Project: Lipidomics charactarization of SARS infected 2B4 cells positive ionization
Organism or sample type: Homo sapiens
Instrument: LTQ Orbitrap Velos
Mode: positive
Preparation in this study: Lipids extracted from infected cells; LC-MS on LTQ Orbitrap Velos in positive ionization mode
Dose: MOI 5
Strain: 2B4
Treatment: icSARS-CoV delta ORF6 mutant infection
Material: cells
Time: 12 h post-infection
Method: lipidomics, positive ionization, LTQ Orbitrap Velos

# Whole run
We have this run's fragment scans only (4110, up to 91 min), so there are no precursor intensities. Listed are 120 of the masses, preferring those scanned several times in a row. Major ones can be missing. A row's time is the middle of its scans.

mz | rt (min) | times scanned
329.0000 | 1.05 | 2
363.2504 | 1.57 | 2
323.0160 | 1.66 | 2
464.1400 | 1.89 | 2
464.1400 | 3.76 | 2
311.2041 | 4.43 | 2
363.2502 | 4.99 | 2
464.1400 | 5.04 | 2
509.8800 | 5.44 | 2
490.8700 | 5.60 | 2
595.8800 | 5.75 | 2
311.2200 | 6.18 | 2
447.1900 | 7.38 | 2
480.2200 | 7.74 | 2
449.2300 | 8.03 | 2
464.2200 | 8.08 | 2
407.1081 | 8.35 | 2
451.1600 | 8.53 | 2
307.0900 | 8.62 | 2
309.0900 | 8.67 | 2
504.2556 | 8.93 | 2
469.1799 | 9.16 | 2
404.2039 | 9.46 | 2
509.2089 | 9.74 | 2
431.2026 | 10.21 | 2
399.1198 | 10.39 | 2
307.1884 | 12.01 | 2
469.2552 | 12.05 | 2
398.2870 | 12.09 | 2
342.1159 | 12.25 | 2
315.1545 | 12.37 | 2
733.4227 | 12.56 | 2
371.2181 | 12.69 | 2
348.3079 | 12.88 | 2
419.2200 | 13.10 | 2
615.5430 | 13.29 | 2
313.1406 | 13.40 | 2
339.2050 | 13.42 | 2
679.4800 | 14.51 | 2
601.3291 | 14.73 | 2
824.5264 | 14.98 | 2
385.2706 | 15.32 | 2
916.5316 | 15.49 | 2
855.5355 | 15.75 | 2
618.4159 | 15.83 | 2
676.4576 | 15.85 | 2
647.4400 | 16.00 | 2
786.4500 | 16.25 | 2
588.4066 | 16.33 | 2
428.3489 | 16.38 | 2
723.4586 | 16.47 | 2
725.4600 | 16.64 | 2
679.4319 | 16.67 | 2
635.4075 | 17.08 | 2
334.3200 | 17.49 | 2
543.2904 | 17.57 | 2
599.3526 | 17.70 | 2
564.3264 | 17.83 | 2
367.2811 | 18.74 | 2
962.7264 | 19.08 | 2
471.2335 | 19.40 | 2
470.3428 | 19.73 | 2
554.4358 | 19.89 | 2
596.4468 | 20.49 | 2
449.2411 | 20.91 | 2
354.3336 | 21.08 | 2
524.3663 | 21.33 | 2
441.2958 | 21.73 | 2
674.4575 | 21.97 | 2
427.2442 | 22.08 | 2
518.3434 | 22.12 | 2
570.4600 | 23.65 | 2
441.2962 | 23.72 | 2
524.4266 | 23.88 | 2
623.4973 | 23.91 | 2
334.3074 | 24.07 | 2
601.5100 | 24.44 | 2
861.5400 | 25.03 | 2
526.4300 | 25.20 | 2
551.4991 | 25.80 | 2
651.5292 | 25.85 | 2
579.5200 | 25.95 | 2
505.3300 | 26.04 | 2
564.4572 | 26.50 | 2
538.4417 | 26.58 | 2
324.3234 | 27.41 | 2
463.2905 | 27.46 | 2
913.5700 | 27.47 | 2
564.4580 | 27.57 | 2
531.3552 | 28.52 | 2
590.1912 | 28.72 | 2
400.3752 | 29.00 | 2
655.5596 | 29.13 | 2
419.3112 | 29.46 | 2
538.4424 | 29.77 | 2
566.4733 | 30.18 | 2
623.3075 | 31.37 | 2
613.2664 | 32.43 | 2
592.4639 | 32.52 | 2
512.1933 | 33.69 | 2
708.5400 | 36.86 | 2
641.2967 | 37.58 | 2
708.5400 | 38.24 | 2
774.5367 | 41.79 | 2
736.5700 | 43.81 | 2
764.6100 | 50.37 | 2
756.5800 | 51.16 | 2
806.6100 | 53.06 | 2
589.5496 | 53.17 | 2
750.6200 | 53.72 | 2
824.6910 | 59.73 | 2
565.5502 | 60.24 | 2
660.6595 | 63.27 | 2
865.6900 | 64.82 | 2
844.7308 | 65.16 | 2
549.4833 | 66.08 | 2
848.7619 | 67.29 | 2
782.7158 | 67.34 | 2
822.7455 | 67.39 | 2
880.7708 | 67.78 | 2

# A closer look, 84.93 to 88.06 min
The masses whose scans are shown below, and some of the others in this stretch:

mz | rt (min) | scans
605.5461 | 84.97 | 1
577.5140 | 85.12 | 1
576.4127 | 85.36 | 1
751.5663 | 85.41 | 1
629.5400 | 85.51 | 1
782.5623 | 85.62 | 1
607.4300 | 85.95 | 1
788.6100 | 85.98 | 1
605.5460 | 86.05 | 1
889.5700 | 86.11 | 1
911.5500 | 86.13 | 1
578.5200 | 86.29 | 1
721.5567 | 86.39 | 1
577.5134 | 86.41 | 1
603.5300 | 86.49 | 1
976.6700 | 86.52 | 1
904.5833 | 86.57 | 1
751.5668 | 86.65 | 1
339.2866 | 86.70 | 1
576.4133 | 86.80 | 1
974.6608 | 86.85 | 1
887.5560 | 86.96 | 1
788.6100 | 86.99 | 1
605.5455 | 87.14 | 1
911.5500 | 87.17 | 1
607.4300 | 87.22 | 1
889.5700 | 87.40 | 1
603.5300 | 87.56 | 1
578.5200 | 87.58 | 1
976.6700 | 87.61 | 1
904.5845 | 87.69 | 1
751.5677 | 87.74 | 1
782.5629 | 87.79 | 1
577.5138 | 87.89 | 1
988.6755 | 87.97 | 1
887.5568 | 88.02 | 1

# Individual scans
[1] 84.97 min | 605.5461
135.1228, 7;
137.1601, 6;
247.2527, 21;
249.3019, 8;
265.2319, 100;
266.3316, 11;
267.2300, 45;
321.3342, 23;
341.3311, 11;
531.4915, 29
Ion formula C39H73O4+; adduct and structure open. A better scan would help confirm this.

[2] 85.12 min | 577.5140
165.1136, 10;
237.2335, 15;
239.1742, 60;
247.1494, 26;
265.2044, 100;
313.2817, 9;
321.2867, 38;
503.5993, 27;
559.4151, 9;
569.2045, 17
Ion formula C37H69O4+; adduct and structure open. A better scan would help confirm this.

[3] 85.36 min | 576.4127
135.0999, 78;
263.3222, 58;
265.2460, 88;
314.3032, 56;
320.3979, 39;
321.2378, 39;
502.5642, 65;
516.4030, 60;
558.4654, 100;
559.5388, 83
Small ions: 135.0999 C6H15O3+.

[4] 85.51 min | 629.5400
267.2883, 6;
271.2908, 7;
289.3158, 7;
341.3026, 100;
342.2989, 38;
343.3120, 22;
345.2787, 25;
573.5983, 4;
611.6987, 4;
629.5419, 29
Formula candidates: C36H73N2O6+ 0.12.

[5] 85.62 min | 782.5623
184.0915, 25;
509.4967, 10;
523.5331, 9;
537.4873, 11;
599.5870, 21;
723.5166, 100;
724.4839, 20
Ion formula C44H81NO8P+; adduct and structure open. Estimated probability 0.91.
Fragment ions: 724.4839: C40H71NO8P+ loss of C4H10 | 723.5166: C41H74NO7P+• | 537.4873: C37H63NO+•

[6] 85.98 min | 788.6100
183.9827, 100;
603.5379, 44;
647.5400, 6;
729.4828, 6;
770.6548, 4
Ion formula probably C44H87NO8P+. A better scan would help confirm this. Much of the strong signal is not assigned to this ion.

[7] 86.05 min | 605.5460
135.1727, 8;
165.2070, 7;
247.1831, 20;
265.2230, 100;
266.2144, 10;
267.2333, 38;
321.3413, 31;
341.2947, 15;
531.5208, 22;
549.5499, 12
Ion formula probably C39H73O4+. A better scan would help confirm this.

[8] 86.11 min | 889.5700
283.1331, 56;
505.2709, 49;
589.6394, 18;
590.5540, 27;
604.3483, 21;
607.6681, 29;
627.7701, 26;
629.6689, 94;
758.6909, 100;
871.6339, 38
Ion formula probably C47H86O13P+. This ion alone may not settle the call. Much of the strong signal is not assigned to this ion.

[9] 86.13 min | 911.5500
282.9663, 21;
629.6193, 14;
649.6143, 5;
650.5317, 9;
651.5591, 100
Probably PI 38:3, C47H85O13P, as [M+Na]+. A better scan would help confirm this. Estimated probability 0.79.

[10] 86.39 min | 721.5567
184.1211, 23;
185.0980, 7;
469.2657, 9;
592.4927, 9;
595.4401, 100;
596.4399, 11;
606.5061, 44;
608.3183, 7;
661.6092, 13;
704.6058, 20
Ion formula probably C42H78N2O5P+. A better scan would help confirm this.

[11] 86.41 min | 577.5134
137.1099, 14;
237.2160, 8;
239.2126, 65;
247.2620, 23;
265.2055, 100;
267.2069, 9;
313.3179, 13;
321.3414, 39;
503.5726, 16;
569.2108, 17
Ion formula C37H69O4+; adduct and structure open. A better scan would help confirm this.

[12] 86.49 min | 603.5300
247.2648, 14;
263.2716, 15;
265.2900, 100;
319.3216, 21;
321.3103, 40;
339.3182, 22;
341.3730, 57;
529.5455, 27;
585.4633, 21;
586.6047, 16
Ion formula probably C39H71O4+.

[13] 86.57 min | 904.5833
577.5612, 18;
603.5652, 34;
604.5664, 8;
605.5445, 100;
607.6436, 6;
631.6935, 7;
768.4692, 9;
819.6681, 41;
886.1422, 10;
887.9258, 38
Ion formula probably C47H87NO13P+. Estimated probability 0.53.
Fragment ions: 605.5445: C39H73O4+ | 603.5652: C40H75O3+

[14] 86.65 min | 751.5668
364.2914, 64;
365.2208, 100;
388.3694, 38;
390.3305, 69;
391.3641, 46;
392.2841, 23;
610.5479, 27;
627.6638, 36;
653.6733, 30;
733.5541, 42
Precursor loses C2H8NO4P to 610.5479. Formula candidates: C41H81N2NaO6P+ 0.11.

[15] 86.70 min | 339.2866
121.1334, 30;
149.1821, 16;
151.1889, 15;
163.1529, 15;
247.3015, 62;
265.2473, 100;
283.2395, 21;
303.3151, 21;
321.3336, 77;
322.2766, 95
Ion formula probably C21H39O3+. A better scan would help confirm this. Much of the strong signal is not assigned to this ion.

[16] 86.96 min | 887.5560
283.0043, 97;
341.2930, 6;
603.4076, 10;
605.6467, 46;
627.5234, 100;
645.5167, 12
Probably PI 38:4, C47H83O13P, as [M+H]+. Estimated probability 0.74.
Fragment ions: 603.4076: C32H59O10+ | 283.0043: C4H12O12P+

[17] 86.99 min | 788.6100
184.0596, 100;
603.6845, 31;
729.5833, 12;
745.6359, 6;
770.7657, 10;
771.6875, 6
Ion formula probably C44H87NO8P+. Estimated probability 0.58.
Fragment ions: 184.0596: C8H10NO4+

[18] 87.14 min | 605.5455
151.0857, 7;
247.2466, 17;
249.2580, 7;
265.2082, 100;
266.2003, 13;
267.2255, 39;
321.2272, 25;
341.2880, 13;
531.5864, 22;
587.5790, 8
Ion formula C39H73O4+; adduct and structure open. A better scan would help confirm this.

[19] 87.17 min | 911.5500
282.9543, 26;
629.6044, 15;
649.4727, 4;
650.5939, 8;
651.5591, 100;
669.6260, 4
A weak lead: PI 38:3, C47H85O13P, [M+Na]+. A better scan would help confirm this. Estimated probability 0.60.

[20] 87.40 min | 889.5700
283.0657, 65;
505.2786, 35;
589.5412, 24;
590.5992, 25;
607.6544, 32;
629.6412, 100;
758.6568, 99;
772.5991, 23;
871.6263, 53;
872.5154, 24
Ion formula probably C47H86O13P+. This ion alone may not settle the call.

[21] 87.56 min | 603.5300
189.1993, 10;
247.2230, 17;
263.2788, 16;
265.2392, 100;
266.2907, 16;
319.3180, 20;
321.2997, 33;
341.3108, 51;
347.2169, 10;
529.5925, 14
Ion formula C39H71O4+; adduct and structure open. A better scan would help confirm this.

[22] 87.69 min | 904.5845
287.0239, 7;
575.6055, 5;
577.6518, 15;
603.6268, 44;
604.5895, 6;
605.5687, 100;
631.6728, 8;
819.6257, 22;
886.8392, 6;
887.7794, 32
Ion formula probably C47H87NO13P+. A better scan would help confirm this. Estimated probability 0.72.
Fragment ions: 631.6728: C44H87O+ | 575.6055: C40H79O+

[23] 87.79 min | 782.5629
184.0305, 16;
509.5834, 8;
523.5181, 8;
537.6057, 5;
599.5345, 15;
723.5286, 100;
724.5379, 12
A weak lead: PC 36:4, C44H80NO8P, [M+H]+. A better scan would help confirm this. Estimated probability 0.66.
Fragment ions: 724.5379: C42H77O7P+• | 723.5286: C42H76O7P+ loss of C2H5NO | 599.5345: C40H71O3+ loss of C4H10NO5P | 523.5181: C38H67+

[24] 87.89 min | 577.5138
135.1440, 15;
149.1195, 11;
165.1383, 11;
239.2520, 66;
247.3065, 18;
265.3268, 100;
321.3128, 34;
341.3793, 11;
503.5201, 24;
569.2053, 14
Ion formula probably C37H69O4+. A better scan would help confirm this.

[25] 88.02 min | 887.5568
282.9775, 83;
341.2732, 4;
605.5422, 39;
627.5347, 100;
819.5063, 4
Ion formula probably C47H84O13P+. A better scan would help confirm this.

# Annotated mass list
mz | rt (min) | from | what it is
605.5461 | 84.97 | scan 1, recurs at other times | probably C39H73O4+ (perhaps background, or a peak's tail)
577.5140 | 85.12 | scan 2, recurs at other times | probably C37H69O4+ (perhaps background, or a peak's tail)
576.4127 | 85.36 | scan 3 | unlabelled
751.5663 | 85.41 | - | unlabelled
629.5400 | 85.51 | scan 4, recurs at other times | unlabelled (perhaps background, or a peak's tail)
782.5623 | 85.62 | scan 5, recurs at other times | C44H81NO8P+ (perhaps background, or a peak's tail)
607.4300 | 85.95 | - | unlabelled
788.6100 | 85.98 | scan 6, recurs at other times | tentatively C44H87NO8P+ (the spectrum may be mixed) (perhaps background, or a peak's tail)
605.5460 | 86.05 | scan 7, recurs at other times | tentatively C39H73O4+ (perhaps background, or a peak's tail)
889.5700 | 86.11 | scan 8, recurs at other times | tentatively C47H86O13P+ (the spectrum may be mixed) (perhaps background, or a peak's tail)
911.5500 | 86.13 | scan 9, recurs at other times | likely PI 38:3, C47H85O13P [M+Na]+ (perhaps background, or a peak's tail)
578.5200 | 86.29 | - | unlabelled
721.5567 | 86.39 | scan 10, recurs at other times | tentatively C42H78N2O5P+ (perhaps background, or a peak's tail)
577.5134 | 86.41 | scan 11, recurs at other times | probably C37H69O4+ (perhaps background, or a peak's tail)
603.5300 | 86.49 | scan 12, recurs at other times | tentatively C39H71O4+ (perhaps background, or a peak's tail)
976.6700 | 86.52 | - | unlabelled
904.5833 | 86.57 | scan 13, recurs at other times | tentatively C47H87NO13P+ (perhaps background, or a peak's tail)
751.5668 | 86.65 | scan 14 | unlabelled
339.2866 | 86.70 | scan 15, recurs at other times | tentatively C21H39O3+ (the spectrum may be mixed) (perhaps background, or a peak's tail)
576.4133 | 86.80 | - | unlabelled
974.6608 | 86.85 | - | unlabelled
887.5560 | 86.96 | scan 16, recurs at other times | likely PI 38:4, C47H83O13P [M+H]+ (perhaps background, or a peak's tail)
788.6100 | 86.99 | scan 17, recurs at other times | tentatively C44H87NO8P+ (perhaps background, or a peak's tail)
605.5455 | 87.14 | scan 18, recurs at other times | probably C39H73O4+ (perhaps background, or a peak's tail)
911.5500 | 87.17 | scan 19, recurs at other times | tentatively PI 38:3, C47H85O13P [M+Na]+ (perhaps background, or a peak's tail)
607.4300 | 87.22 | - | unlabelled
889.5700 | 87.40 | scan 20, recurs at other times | tentatively C47H86O13P+ (perhaps background, or a peak's tail)
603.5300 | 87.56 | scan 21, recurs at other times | probably C39H71O4+ (perhaps background, or a peak's tail)
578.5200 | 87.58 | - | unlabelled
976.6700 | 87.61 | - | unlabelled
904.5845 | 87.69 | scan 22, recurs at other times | tentatively C47H87NO13P+ (perhaps background, or a peak's tail)
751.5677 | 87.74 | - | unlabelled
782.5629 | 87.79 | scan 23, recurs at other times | tentatively PC 36:4, C44H80NO8P [M+H]+ (perhaps background, or a peak's tail)
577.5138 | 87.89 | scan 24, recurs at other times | tentatively C37H69O4+ (perhaps background, or a peak's tail)
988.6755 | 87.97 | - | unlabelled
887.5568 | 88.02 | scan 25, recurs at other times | tentatively C47H84O13P+ (perhaps background, or a peak's tail)